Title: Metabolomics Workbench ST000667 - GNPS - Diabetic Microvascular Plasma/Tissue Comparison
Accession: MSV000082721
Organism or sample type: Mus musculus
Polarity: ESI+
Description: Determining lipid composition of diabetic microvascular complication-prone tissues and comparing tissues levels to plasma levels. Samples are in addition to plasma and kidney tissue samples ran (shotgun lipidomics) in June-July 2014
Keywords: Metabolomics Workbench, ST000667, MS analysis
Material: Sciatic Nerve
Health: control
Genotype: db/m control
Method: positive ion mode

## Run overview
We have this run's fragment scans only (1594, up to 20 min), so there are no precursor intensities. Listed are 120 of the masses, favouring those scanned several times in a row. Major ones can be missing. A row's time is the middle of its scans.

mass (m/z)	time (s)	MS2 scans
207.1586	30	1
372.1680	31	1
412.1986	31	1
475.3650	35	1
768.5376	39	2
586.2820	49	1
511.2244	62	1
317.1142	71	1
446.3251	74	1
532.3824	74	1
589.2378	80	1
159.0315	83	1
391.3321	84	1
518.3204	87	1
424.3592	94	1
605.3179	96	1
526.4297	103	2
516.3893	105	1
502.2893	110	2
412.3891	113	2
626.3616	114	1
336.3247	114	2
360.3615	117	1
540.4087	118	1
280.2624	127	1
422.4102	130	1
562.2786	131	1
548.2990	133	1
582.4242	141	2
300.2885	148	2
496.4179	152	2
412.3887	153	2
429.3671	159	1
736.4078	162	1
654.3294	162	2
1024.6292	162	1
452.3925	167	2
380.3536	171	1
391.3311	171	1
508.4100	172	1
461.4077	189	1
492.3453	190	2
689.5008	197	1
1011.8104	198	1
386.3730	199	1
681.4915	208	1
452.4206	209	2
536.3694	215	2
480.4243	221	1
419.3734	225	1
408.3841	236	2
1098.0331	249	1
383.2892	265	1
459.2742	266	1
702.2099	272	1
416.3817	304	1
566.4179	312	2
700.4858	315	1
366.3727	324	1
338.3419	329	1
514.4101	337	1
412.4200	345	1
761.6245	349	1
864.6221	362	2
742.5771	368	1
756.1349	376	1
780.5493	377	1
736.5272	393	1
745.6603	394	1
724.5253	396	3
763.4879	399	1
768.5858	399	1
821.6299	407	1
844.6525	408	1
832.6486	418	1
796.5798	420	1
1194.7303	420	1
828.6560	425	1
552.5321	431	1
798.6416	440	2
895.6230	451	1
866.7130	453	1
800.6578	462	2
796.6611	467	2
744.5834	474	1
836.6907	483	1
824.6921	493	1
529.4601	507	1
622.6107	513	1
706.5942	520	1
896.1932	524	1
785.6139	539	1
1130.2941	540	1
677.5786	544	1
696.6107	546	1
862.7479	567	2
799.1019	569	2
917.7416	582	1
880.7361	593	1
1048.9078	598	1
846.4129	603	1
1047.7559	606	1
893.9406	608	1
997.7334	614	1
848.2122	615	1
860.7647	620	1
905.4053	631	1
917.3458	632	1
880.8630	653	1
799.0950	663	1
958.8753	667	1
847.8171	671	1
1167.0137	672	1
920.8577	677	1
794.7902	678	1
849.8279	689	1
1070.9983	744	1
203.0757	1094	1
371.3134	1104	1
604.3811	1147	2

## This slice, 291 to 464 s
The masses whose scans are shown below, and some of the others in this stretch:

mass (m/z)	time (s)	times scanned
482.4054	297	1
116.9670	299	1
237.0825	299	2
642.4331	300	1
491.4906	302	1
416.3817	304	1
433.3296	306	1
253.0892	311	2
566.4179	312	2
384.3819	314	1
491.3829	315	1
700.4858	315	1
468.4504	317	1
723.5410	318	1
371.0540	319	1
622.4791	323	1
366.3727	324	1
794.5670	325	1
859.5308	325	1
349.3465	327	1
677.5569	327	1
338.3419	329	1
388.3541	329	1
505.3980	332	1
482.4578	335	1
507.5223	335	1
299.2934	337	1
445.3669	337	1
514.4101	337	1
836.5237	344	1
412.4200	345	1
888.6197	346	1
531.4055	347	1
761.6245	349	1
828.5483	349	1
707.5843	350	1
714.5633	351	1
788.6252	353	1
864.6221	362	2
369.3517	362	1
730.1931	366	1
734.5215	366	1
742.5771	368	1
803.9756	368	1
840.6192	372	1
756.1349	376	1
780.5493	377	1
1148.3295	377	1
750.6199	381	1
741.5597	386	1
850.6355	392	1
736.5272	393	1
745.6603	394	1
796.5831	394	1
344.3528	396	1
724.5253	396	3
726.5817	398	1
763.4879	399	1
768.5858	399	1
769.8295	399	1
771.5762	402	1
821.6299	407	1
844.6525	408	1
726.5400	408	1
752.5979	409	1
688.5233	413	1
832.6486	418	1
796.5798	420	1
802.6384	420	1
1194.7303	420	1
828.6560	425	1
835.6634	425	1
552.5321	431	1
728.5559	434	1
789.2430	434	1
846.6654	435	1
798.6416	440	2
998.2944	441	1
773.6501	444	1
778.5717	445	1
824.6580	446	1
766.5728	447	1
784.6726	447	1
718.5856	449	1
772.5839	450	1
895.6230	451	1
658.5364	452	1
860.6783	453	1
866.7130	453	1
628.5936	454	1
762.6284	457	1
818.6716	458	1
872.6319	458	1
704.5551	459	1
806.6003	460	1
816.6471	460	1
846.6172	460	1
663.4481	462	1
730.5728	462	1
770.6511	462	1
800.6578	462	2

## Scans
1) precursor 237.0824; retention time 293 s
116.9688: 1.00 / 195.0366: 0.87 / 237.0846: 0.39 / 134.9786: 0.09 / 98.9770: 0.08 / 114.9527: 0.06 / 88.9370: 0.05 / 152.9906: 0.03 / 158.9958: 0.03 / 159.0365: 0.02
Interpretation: Reads as inorganic or metal-containing ion.

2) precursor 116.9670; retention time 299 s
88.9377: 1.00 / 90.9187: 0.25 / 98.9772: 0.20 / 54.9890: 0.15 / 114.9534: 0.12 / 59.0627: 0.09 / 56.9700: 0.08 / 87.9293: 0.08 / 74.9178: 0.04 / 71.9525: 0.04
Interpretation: Reads as inorganic or metal-containing ion.

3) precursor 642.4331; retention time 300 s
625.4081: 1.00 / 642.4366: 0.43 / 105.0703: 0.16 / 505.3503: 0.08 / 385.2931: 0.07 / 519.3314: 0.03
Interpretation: Tentative composition C38H60NO7+.
Peak formulas, by exact mass: 105.0703 C8H9+ | 385.2931 C22H41O5+ | 505.3503 C30H49O6+ | 625.4081 C38H57O7+ | 642.4366 precursor
Ranked candidates for C38H56O7 [M+NH4]+: 10% CCCCCCCCCCCCCCCC(=O)OCC(O)C1OC(c2ccc(C)cc2)OC2COC(c3ccc(C)cc3)OC21 (in silico) | 90% not listed

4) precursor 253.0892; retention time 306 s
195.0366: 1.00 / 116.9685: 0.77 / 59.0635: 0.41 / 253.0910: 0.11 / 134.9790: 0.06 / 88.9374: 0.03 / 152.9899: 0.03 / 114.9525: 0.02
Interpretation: Ion formula C9H17O8+; adduct and structure open. Possibly formed in the source. Much of the strong signal is not assigned to this ion.

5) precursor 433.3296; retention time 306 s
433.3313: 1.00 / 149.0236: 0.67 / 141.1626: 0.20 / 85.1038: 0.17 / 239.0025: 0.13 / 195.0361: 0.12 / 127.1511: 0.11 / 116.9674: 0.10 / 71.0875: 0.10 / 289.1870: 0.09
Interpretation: Ion formula C27H45O4+; adduct and structure open. This scan alone may not settle the call.

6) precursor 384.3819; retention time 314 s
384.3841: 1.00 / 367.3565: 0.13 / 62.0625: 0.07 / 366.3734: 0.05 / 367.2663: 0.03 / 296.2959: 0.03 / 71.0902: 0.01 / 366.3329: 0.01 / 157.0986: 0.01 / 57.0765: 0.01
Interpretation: [M+H]+ of C24H49NO2; a weak lead is NAE 22:0, CCCCCCCCCCCCCCCCCCCCCC(=O)NCCO or something close to it.
Peak formulas, by exact mass: 296.2959 C19H38NO+ | 366.3734 C24H48NO+ | 367.3565 C24H47O2+ | 384.3841 precursor

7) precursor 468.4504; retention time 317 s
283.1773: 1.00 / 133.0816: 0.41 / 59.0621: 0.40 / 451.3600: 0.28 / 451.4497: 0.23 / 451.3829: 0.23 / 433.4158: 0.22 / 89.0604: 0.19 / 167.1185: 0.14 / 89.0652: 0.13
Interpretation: Precursor loses H2O + NH3 to 433.4158. Fragments with one fitting formula: 167.1185 C9H15N2O+, 89.0604 C4H9O2+. No confident formula. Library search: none.

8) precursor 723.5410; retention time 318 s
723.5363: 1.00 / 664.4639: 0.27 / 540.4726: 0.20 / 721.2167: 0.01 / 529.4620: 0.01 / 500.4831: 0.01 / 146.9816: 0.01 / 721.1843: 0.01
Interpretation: Tentatively the lipid SM 34:2;O2 (C39H77N2O6P, [M+Na]+).
Peak formulas, by exact mass: 664.4639 C36H68NNaO6P+ | 723.5363 precursor

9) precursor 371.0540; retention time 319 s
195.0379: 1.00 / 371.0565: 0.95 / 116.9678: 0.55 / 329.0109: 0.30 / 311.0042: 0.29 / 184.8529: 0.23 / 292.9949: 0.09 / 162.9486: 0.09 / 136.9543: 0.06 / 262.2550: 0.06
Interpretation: Reads as metal adduct ion.

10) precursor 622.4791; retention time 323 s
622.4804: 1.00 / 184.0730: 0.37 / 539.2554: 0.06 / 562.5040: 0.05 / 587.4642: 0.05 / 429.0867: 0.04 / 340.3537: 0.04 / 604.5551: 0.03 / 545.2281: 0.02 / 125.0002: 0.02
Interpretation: Probably PC O-25:0, C33H68NO7P, as [M+H]+.
Peak formulas, by exact mass: 125.0002 C2H6O4P+ | 184.0730 C5H15NO4P+ | 622.4804 precursor

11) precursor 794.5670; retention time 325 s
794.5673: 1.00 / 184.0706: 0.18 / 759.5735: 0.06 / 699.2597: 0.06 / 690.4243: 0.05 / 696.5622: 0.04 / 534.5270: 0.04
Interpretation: Tentative composition C45H81NO8P+.

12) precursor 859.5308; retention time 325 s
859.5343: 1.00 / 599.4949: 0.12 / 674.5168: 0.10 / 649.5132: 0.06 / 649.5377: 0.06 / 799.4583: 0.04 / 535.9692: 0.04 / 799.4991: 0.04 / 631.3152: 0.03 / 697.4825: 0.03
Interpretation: C45H80O13P+; most likely C45H79O13P as [M+H]+. No structure assigned.
Peak formulas, by exact mass: 649.5377 C40H73O6+ | 697.4825 C39H70O8P+ | 859.5343 precursor

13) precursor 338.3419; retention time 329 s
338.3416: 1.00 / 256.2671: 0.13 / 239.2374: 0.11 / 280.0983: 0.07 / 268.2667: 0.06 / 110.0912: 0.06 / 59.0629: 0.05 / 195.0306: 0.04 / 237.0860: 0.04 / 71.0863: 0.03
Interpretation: Tentative composition C22H44NO+. This spectrum alone may not be enough to confirm it.

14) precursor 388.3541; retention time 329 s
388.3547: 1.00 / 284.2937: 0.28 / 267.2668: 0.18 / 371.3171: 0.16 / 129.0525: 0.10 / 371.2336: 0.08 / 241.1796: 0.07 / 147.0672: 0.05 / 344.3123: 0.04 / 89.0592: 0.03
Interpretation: Ion formula C24H47NNaO+; adduct and structure open. This ion alone may not settle the call.

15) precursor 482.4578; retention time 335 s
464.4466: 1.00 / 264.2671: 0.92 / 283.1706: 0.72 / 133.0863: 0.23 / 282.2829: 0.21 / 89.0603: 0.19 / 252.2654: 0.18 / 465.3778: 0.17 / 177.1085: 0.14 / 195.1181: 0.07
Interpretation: Tentative composition C30H60NO3+. This scan alone may not settle the call.
Peak formulas, by exact mass: 264.2671 C18H34N+ | 464.4466 C30H58NO2+

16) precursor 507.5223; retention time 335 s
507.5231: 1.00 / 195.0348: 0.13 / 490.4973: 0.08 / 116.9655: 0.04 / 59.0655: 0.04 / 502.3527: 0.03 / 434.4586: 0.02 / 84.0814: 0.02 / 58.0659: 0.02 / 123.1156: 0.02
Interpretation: C33H67N2O+; most likely C33H66N2O as [M+H]+. No structure assigned.

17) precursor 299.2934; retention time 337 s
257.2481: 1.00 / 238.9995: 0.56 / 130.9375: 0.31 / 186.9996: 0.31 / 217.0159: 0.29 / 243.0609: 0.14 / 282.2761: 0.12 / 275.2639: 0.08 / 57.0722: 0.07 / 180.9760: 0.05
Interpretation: [M+H]+ of C19H38O2; a weak lead is Isopropyl palmitate, CCCCCCCCCCCCCCCC(=O)OC(C)C or something close to it. Much of the strong signal is not assigned to this ion.

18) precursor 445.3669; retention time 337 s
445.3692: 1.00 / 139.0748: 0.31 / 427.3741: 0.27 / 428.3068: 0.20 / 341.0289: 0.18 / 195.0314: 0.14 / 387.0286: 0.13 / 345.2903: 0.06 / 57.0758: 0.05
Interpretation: Tentative composition C29H49O3+. This scan alone may not settle the call.

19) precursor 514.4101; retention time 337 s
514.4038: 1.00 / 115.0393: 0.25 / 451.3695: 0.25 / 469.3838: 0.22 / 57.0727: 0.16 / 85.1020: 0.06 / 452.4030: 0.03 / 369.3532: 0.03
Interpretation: Fragments with one fitting formula: 115.0393 C5H7O3+, 85.1020 C6H13+. No confident formula. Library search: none.

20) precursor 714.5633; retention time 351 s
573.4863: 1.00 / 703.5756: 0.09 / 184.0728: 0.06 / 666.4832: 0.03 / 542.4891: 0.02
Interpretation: Formula candidates: C44H76NO6+, score 0.19. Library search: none.

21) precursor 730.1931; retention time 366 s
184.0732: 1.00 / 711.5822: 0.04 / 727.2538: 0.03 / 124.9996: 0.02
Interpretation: Formula candidates: C27H41NO20P+, score 0.10. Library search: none.

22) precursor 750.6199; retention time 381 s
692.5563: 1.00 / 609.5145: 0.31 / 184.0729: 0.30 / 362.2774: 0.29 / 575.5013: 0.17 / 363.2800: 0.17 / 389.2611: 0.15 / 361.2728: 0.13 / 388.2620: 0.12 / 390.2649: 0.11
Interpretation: Tentative composition C45H84NO7+.
Peak formulas, by exact mass: 361.2728 C23H37O3+ | 388.2620 C27H34NO+ | 390.2649 C23H36NO4+ | 575.5013 C37H67O4+ | 692.5563 C42H76O7+•

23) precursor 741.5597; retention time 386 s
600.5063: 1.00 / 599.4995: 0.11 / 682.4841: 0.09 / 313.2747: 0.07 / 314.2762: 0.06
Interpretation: Tentative composition C42H79NO7P+. The selected precursor is its M+1 isotope peak.

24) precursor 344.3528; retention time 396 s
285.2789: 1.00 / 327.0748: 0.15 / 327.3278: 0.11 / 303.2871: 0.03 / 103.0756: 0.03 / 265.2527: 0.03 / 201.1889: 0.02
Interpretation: Precursor loses NH3 to 327.3278. Formula candidates: C21H46NO2+, score 0.59. Top candidate: [M+H]+ of C21H45NO2. Under C21H46NO2+: fragment formulas: 327.3278 C21H43O2+, 285.2789 C18H37O2+. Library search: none.

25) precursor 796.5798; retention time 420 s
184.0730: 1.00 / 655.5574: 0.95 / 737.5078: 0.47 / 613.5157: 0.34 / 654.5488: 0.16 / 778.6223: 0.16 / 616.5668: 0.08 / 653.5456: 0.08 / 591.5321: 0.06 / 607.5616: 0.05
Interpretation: Precursor loses C3H9N to 737.5078. No confident formula. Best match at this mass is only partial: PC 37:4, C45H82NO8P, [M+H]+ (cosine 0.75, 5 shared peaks).

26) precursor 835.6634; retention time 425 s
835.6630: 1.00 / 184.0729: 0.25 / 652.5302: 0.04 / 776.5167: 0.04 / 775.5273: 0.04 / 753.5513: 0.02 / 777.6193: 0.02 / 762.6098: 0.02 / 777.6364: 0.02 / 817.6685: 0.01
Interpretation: Tentatively the lipid SM 44:5;O2 (C49H91N2O6P, [M+H]+).
Peak formulas, by exact mass: 184.0729 C5H15NO4P+ | 652.5302 C38H73N2O4P+• | 777.6193 C47H86O6P+ | 835.6630 precursor

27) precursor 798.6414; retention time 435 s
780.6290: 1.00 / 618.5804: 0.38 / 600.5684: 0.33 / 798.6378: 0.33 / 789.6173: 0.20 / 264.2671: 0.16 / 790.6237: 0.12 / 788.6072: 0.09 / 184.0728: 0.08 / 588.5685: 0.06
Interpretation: Ion formula C46H88NO9+; adduct and structure open.

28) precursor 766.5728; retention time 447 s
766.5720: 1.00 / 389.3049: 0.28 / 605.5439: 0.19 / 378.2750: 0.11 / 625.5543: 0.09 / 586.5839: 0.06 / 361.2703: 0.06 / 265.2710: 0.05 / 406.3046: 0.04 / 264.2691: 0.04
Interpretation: Ion formula C44H81NO7P+; adduct and structure open. Likely class: Glycerophospholipids. This scan alone may not settle the call.
Peak formulas, by exact mass: 264.2691 C18H34N+ | 378.2750 C19H41NO4P+ | 389.3049 C25H41O3+ | 625.5543 C42H73O3+ | 766.5720 precursor

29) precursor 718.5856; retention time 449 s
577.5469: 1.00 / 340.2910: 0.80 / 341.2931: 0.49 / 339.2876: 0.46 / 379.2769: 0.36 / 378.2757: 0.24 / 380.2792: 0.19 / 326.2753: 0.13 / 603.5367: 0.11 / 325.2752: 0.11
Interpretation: Formula candidates: C39H81N3O6P+, score 0.10. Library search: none.

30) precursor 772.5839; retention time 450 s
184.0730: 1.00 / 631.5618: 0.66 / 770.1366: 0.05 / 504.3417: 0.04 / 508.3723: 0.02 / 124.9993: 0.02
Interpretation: Ion formula C43H83NO8P+; adduct and structure open.
Peak formulas, by exact mass: 184.0730 C5H15NO4P+

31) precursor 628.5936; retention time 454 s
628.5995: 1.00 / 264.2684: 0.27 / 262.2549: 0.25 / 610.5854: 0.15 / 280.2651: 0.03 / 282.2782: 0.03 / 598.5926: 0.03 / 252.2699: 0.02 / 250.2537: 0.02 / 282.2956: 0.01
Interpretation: Precursor loses H2O to 610.5854. Formula candidates: C37H78N3O4+, score 0.13. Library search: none.

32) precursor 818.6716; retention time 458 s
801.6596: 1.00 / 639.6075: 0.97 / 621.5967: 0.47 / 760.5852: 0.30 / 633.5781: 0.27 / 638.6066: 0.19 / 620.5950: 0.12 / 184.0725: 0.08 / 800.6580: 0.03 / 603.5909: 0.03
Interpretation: Tentative composition C46H92NO10+. This scan alone may not settle the call.
Peak formulas, by exact mass: 620.5950 C40H78NO3+ | 621.5967 C44H77O+ | 638.6066 C40H80NO4+ | 639.6075 C44H79O2+

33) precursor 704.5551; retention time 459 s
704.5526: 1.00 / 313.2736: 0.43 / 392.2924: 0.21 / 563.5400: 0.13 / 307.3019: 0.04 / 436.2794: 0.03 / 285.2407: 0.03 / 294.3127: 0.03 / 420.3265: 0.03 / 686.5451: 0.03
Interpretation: [M+H]+ of C39H78NO7P. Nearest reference: PE O-34:1; the fit is partial. Sum composition; the individual chains are not resolved.
Peak formulas, by exact mass: 313.2736 C19H37O3+ | 392.2924 C20H43NO4P+ | 704.5526 precursor

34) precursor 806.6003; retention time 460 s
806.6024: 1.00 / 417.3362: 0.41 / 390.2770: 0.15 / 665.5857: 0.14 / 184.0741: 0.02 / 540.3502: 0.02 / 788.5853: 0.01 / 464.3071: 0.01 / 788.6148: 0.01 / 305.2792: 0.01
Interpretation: Ion formula C47H85NO7P+; adduct and structure open. Likely class: Glycerophospholipids.
Peak formulas, by exact mass: 184.0741 C5H15NO4P+ | 417.3362 C27H45O3+ | 806.6024 precursor

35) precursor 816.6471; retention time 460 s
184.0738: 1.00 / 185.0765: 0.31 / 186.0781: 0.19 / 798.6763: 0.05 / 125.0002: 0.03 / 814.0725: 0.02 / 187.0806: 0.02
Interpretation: Lipid: PC 38:1 (C46H90NO8P, [M+H]+).
Peak formulas, by exact mass: 184.0738 C5H15NO4P+

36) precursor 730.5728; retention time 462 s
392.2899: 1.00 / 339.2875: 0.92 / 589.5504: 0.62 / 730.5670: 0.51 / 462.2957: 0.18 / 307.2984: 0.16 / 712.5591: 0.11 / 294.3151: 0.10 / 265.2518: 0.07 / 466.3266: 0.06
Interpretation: Level 3: C41H80NO7P | [M+H]+ | PE O-36:2 or isomer.
Peak formulas, by exact mass: 265.2518 C18H33O+ | 294.3151 C20H40N+ | 307.2984 C21H39O+ | 339.2875 C21H39O3+ | 392.2899 C24H40O4+• | 462.2957 C23H45NO6P+ | 730.5670 precursor

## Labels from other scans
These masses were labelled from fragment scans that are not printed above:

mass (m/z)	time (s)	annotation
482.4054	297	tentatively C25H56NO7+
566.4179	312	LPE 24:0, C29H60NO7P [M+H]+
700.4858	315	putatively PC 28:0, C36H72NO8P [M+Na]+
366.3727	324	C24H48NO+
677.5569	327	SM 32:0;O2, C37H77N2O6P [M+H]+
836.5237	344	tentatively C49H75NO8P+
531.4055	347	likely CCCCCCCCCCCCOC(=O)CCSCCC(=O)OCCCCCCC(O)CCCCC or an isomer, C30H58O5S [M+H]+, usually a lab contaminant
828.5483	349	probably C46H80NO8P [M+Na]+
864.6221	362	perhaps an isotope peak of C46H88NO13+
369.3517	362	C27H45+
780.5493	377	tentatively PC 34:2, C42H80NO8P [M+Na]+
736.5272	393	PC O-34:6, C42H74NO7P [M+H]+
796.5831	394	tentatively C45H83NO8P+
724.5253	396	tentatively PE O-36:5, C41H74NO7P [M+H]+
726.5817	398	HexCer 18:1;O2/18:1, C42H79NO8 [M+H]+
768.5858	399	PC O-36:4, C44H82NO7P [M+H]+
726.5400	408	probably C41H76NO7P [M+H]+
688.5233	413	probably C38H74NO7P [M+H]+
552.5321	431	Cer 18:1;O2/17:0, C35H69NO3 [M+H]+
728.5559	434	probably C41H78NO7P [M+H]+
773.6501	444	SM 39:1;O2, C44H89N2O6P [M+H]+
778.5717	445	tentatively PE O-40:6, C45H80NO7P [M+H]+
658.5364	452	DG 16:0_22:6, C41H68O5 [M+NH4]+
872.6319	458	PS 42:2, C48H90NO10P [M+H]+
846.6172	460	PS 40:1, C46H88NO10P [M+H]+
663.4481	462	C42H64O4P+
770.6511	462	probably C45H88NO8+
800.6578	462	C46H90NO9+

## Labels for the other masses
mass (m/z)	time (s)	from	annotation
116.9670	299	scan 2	probably an inorganic or metal-containing ion
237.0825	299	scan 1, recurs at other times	probably an inorganic or metal-containing ion (perhaps background, or a peak's tail)
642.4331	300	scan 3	tentatively C38H60NO7+
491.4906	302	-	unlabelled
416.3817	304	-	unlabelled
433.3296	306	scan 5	probably C27H45O4+
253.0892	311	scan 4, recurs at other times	probably C9H17O8+ (the spectrum may be mixed) (perhaps background, or a peak's tail)
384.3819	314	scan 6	tentatively NAE 22:0 or an isomer, C24H49NO2 [M+H]+
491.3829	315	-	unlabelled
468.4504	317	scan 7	unlabelled
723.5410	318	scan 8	tentatively SM 34:2;O2, C39H77N2O6P [M+Na]+
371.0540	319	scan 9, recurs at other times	probably a metal adduct ion (perhaps background, or a peak's tail)
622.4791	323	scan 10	likely PC O-25:0, C33H68NO7P [M+H]+
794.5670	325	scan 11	tentatively C45H81NO8P+
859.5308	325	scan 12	probably C45H79O13P [M+H]+
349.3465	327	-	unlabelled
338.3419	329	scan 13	tentatively C22H44NO+
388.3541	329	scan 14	probably C24H47NNaO+
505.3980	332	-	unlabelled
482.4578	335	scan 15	tentatively C30H60NO3+
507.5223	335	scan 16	probably C33H66N2O [M+H]+
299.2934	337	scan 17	tentatively Isopropyl palmitate or an isomer, C19H38O2 [M+H]+ (the spectrum may be mixed), usually a lab contaminant
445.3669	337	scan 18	tentatively C29H49O3+
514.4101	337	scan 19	unlabelled
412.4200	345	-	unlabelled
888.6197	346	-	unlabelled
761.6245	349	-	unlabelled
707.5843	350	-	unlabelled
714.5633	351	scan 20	unlabelled
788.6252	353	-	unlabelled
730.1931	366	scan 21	unlabelled
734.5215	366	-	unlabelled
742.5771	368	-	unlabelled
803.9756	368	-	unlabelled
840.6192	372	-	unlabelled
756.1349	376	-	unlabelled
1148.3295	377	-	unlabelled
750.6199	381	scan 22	tentatively C45H84NO7+
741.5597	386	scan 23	perhaps an isotope peak of C42H79NO7P+
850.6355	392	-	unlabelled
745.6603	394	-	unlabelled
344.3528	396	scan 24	unlabelled
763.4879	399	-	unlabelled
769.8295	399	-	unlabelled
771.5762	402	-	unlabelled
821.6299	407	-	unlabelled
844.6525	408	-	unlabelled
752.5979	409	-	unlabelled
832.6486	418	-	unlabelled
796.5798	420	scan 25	unlabelled
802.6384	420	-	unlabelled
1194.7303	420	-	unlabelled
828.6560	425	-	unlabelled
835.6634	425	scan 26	tentatively SM 44:5;O2, C49H91N2O6P [M+H]+
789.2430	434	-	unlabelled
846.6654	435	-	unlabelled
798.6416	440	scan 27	probably C46H88NO9+
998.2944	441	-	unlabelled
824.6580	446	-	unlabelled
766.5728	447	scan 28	probably C44H81NO7P+
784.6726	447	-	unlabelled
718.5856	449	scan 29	unlabelled
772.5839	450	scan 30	C43H83NO8P+
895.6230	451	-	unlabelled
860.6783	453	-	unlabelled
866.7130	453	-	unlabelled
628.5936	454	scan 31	unlabelled
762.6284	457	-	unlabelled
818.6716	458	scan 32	tentatively C46H92NO10+
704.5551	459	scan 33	tentatively PE O-34:1 or an isomer, C39H78NO7P [M+H]+
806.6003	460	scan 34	C47H85NO7P+
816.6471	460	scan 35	PC 38:1, C46H90NO8P [M+H]+
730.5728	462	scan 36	tentatively PE O-36:2 or an isomer, C41H80NO7P [M+H]+